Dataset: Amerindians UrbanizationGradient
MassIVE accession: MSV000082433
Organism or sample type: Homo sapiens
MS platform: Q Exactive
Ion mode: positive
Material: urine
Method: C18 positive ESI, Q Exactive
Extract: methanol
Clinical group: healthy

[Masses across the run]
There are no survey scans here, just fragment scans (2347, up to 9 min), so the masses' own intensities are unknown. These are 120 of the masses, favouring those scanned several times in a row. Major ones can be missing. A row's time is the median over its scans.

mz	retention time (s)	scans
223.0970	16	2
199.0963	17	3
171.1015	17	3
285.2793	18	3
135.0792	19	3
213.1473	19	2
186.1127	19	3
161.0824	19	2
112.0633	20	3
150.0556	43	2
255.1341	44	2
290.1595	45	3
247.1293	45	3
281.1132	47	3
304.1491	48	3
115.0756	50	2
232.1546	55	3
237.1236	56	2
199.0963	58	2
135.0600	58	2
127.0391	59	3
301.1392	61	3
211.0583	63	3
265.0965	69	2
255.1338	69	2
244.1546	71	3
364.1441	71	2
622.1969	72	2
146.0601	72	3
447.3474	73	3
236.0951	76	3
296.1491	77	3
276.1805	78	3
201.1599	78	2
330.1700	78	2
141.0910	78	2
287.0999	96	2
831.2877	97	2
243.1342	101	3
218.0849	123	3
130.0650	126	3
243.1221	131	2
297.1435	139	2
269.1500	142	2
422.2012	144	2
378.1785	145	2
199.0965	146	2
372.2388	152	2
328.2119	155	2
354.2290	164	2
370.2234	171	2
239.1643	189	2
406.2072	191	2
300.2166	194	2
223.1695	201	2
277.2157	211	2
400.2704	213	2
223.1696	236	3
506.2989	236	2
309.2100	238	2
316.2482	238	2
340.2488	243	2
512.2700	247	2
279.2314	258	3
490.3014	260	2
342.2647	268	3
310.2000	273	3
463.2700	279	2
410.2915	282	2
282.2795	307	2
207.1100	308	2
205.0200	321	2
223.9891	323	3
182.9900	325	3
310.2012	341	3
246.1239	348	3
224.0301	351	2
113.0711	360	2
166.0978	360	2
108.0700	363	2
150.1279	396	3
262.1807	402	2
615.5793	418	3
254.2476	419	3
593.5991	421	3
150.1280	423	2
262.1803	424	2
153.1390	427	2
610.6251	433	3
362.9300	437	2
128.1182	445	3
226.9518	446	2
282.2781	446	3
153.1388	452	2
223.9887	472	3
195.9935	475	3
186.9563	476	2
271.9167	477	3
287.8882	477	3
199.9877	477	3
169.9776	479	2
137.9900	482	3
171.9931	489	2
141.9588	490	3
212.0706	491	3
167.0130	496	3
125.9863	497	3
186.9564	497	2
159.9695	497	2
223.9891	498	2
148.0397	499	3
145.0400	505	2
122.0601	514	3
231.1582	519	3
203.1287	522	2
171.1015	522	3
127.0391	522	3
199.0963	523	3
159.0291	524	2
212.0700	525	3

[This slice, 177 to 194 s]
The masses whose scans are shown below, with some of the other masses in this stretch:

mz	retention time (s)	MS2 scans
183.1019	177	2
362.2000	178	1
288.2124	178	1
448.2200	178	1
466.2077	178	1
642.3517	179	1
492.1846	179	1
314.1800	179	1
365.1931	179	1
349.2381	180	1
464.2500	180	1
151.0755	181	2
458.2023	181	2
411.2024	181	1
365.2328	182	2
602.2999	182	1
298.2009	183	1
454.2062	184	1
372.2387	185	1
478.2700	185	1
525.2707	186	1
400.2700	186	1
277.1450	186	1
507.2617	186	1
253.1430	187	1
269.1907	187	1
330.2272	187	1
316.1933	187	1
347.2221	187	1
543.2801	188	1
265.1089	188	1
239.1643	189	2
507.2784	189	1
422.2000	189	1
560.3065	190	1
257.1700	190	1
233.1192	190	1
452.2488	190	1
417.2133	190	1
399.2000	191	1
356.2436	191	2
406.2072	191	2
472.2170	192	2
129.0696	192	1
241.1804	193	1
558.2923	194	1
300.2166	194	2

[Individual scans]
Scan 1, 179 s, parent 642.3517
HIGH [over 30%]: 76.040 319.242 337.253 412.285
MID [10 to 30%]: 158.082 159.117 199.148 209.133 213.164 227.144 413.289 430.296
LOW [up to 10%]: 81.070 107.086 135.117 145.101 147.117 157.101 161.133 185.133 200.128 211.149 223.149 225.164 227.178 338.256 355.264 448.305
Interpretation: Fragments: 412.285 C26H38NO3+, 337.253 C24H33O+, 319.242 C24H31+, 76.040 C2H6NO2+. [M+H]+ of C32H51NO12; a weak lead is CC(CCC(=O)NCC(=O)O)C1CCC2C3C(O)CC4CC(OC5OC(C(=O)O)C(O)C(O)C5O)CCC4(C)C3CC(O)C12C or something close to it.
Chance of each structure for C32H51NO12 [M+H]+:
- CC(CCC(=O)NCC(=O)O)C1CCC2C3C(O)CC4CC(OC5OC(C(=O)O)C(O)C(O)C5O)CCC4(C)C3CC(O)C12C (0.13)
- CC(CCC(=O)NCC(=O)O)C1CCC2C3CCC4CC(OC5OC(C(=O)O)C(O)C(O)C5O)CC(O)C4(C)C3CC(O)C12C (0.04)
- CC(CCC(=O)NCC(=O)O)C1CCC2C3C(O)CC4CC(O)CCC4(C)C3CC(OC3OC(C(=O)O)C(O)C(O)C3O)C12C (in silico) (0.03)
- not listed (0.80)

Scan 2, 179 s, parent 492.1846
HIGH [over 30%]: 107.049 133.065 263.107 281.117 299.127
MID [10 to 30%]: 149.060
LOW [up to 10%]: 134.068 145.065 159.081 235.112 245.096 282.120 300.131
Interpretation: [M+NH4]+ of C24H26O10; a weak lead is Enterolactone 3''-glucuronide, O=C1OCC(Cc2cccc(OC3OC(C(=O)O)C(O)C(O)C3O)c2)C1Cc1cccc(O)c1 or something close to it.
Chance of each structure for C24H26O10 [M+NH4]+:
- Enterolactone 3''-glucuronide, O=C1OCC(Cc2cccc(OC3OC(C(=O)O)C(O)C(O)C3O)c2)C1Cc1cccc(O)c1 (0.26)
- Enterolactone 3'-glucuronide, O=C1OCC(Cc2cccc(O)c2)C1Cc1cccc(OC2OC(C(=O)O)C(O)C(O)C2O)c1 (0.24)
- not listed (0.50)

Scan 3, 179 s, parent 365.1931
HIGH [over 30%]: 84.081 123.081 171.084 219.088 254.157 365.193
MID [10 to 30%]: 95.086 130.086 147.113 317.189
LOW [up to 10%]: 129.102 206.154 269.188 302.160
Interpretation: Losses from the precursor: CH4S to 317.189. Formula candidates: C16H33N2O3S2+ 0.79; C16H25N6O4+ 0.09. The first would be C16H32N2O3S2 as [M+H]+. Assuming C16H33N2O3S2+: assigned ions: 219.088 C10H19OS2+, 123.081 C8H11O+, 84.081 C5H10N+.

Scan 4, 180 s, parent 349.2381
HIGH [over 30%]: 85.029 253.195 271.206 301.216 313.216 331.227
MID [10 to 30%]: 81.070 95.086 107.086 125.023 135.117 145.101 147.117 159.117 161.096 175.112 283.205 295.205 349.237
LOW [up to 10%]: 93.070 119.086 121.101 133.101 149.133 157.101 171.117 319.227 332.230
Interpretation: Losses from the precursor: H2O to 331.227, 2 H2O to 313.216, 3 H2O to 295.205. Peaks explained: 331.227 C21H31O3+, 301.216 C20H29O2+. Tentatively Alfadolone, CC12CC(=O)C3C(CCC4CC(O)CCC43C)C1CCC2C(=O)CO (C21H32O4, [M+H]+). Class: Steroids and steroid derivatives.
Chance of each structure for C21H32O4 [M+H]+:
- Alfadolone, CC12CC(=O)C3C(CCC4CC(O)CCC43C)C1CCC2C(=O)CO (0.53)
- CC(=O)C1(O)CCC2C3CCC4CC(O)CCC4(C)C3C(=O)CC21C (0.19)
- CC12CCC3C(CCC4=CC(=O)CC(O)C43C)C1CCC2C(O)CO (0.05)
- CC(=O)C1CCC2C3CCC4CC(O)C(O)CC4(C)C3C(=O)CC12C (0.03)
- not listed (0.20)

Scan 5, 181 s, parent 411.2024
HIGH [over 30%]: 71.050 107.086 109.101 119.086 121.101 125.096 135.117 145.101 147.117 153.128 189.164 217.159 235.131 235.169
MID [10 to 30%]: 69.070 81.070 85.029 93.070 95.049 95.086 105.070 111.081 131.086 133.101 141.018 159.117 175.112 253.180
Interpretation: Losses from the precursor: C6H8O6 to 235.169. Ion formula probably C21H31O8+.

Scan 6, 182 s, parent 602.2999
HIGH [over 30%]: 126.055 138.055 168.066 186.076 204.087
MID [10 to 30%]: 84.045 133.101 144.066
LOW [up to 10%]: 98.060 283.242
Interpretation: Ion formula probably C29H48NO10S+.

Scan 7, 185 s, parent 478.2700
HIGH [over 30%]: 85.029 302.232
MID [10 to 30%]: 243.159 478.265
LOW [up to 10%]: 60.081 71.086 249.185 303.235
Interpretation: Low-mass fragments fit 85.029 C4H5O2+, 71.086 C5H11+, 60.081 C3H10N+. Often a marker: 85.029 (the acylcarnitine marker); isomers are possible. Formula candidates: C28H36N3O4+ 0.17.

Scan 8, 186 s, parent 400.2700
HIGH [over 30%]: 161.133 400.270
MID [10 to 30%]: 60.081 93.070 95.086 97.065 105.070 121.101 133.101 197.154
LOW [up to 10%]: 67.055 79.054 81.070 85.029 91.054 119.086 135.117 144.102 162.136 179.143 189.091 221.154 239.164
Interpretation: Assigned ions: 197.154 C12H21O2+, 161.133 C12H17+, 121.101 C9H13+. Tentatively the lipid CAR 14:2;O2 (C21H37NO6, [M+H]+).

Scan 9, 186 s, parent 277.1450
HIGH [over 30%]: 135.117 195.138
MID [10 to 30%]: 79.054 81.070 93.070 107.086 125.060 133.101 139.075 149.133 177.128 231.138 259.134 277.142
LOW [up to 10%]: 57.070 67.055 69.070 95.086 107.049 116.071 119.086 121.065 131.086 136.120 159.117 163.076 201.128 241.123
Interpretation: Losses from the precursor: H2O to 259.134. Fragment formulas: 259.134 C16H19O3+, 195.138 C12H19O2+, 177.128 C12H17O+, 135.117 C10H15+, 125.060 C7H9O2+, 93.070 C7H9+. Ion formula probably C16H21O4+.

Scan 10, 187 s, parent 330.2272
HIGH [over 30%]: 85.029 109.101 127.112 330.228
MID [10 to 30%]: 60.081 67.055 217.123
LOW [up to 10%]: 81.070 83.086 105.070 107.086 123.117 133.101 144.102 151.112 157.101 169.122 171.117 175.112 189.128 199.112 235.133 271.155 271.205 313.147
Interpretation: Likely formula C17H31NO5 ([M+H]+, ion C17H32NO5+).

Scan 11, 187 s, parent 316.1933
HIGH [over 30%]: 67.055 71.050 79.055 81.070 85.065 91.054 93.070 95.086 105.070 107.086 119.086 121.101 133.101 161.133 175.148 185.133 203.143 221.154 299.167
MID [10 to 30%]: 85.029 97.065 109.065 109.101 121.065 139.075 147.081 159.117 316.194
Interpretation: Losses from the precursor: NH3 to 299.167. Assigned product ions: 299.167 C16H27O3S+, 161.133 C12H17+. Ion formula probably C16H30NO3S+.

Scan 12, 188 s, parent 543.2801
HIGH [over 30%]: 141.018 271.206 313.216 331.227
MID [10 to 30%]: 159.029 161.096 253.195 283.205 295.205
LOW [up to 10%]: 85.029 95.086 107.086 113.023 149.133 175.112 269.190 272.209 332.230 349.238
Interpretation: Likely formula C27H42O11 ([M+H]+, ion C27H43O11+). Class: Steroids and steroid derivatives.
Chance of each structure for C27H42O11 [M+H]+:
- CC12CCC(OC3OC(C(=O)O)C(O)C(O)C3O)CC1CCC1C2C(=O)CC2(C)C1CCC2(O)C(O)CO (0.23)
- Cortolone-3-glucuronide, CC12CC(OC3OC(C(=O)O)C(O)C(O)C3O)CCC1CCC1C2C(=O)CC2(C)C1CCC2(O)C(O)CO (0.13)
- CC12CCC(O)CC1CCC1C2C(O)CC2(C)C1CCC2(O)C(=O)COC1OC(C(=O)O)C(O)C(O)C1O (0.05)
- not listed (0.59)

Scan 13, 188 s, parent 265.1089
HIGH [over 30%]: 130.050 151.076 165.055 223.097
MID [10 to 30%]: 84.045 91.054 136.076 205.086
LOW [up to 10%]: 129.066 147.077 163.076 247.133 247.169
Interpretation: Composition C14H17O5+; not identified further. A better scan would help confirm this.

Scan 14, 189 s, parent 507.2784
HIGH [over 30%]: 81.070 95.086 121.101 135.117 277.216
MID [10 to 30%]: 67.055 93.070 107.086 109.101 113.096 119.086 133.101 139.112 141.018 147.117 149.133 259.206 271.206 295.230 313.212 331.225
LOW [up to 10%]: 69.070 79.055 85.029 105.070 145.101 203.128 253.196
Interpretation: Likely formula C24H42O11 ([M+H]+, ion C24H43O11+). A better scan would help confirm this.

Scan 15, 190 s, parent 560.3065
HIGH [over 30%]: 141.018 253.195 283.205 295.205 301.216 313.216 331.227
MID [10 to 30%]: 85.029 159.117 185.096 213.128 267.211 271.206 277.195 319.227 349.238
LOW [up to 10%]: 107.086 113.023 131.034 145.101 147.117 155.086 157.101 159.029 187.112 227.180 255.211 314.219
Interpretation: Appears at about the same time as scan 12, and the two masses fit one molecule, C27H42O11, as [M+H]+ there and [M+NH4]+ here. The ion is then C27H46NO11+.
Chance of each structure for C27H42O11 [M+NH4]+:
- CC12CCC(OC3OC(C(=O)O)C(O)C(O)C3O)CC1CCC1C2C(O)CC2(C)C1CCC2(O)C(=O)CO (0.12)
- Cortolone-3-glucuronide, CC12CC(OC3OC(C(=O)O)C(O)C(O)C3O)CCC1CCC1C2C(=O)CC2(C)C1CCC2(O)C(O)CO (0.09)
- not listed (0.79)

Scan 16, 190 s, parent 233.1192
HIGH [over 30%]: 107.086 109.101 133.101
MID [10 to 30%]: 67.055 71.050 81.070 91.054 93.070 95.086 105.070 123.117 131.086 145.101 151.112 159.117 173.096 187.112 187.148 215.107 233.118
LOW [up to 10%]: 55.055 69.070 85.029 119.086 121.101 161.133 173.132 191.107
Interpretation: Low-mass fragments fit 133.101 C10H13+, 109.101 C8H13+, 107.086 C8H11+, 93.070 C7H9+, 81.070 C6H9+.

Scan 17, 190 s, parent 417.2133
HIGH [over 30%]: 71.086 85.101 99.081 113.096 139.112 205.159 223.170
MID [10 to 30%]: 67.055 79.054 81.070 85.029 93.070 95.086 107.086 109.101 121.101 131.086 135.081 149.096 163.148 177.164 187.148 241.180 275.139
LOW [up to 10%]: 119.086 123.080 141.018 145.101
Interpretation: Losses from the precursor: C6H8O6 to 241.180. Assigned ions: 223.170 C14H23O2+, 205.159 C14H21O+, 113.096 C7H13O+. Likely formula C20H32O9 ([M+H]+, ion C20H33O9+).

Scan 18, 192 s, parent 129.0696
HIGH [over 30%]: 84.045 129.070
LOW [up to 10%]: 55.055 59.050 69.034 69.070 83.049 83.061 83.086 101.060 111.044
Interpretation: Ion formula probably C10H9+.

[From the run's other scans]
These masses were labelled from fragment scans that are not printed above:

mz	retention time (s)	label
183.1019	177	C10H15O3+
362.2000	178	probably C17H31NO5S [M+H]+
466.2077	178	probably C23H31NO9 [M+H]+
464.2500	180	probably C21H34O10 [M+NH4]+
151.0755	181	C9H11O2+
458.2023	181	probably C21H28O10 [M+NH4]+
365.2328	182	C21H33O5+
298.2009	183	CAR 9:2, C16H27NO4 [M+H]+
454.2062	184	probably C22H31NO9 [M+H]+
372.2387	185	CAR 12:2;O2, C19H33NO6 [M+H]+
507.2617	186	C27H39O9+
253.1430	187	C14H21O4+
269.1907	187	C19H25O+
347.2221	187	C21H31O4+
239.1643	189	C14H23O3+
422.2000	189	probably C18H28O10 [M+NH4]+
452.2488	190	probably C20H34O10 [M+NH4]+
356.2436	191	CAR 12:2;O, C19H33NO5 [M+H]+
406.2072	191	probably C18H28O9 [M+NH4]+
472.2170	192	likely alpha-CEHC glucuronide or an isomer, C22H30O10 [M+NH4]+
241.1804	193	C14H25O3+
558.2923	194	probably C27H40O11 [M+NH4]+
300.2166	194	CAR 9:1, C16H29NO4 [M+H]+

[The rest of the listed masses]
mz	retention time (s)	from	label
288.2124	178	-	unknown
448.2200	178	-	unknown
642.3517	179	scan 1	tentatively CC(CCC(=O)NCC(=O)O)C1CCC2C3C(O)CC4CC(OC5OC(C(=O)O)C(O)C(O)C5O)CCC4(C)C3CC(O)C12C or an isomer, C32H51NO12 [M+H]+
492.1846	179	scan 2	tentatively Enterolactone 3''-glucuronide or an isomer, C24H26O10 [M+NH4]+
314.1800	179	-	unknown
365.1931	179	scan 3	unknown
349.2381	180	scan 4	tentatively Alfadolone, C21H32O4 [M+H]+
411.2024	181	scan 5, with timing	probably [M+H-2H2O]+ of the molecule that gives 464.2500 (C21H34O10)
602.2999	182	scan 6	tentatively C29H48NO10S+
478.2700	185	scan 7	unknown
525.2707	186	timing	probably [M+H-H2O]+ of the molecule that gives 543.2801 (C27H42O11)
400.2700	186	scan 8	tentatively CAR 14:2;O2, C21H37NO6 [M+H]+
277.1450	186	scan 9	tentatively C16H21O4+
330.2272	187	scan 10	probably C17H31NO5 [M+H]+
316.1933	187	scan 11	tentatively C16H30NO3S+
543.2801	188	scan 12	probably C27H42O11 [M+H]+
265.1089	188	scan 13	probably C14H17O5+
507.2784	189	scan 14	probably C24H42O11 [M+H]+
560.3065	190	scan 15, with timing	probably [M+NH4]+ of the molecule that gives 543.2801 (C27H42O11)
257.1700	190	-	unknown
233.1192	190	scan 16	unknown
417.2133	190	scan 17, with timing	probably [M+H-H2O]+ of the molecule that gives 452.2488 (C20H34O10)
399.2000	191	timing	probably [M+H-2H2O]+ of the molecule that gives 452.2488 (C20H34O10)
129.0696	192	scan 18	tentatively C10H9+

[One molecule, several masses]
- At 180 s, 2 masses probably come from one molecule, C21H34O10: 464.2500 [M+NH4]+ and 411.2024 [M+H-2H2O]+.
- At 188 s, 3 masses probably come from one molecule, C27H42O11: 543.2801 [M+H]+, 560.3065 [M+NH4]+ and 525.2707 [M+H-H2O]+.
- At 190 s, 3 masses probably come from one molecule, C20H34O10: 452.2488 [M+NH4]+, 417.2133 [M+H-H2O]+ and 399.2000 [M+H-2H2O]+.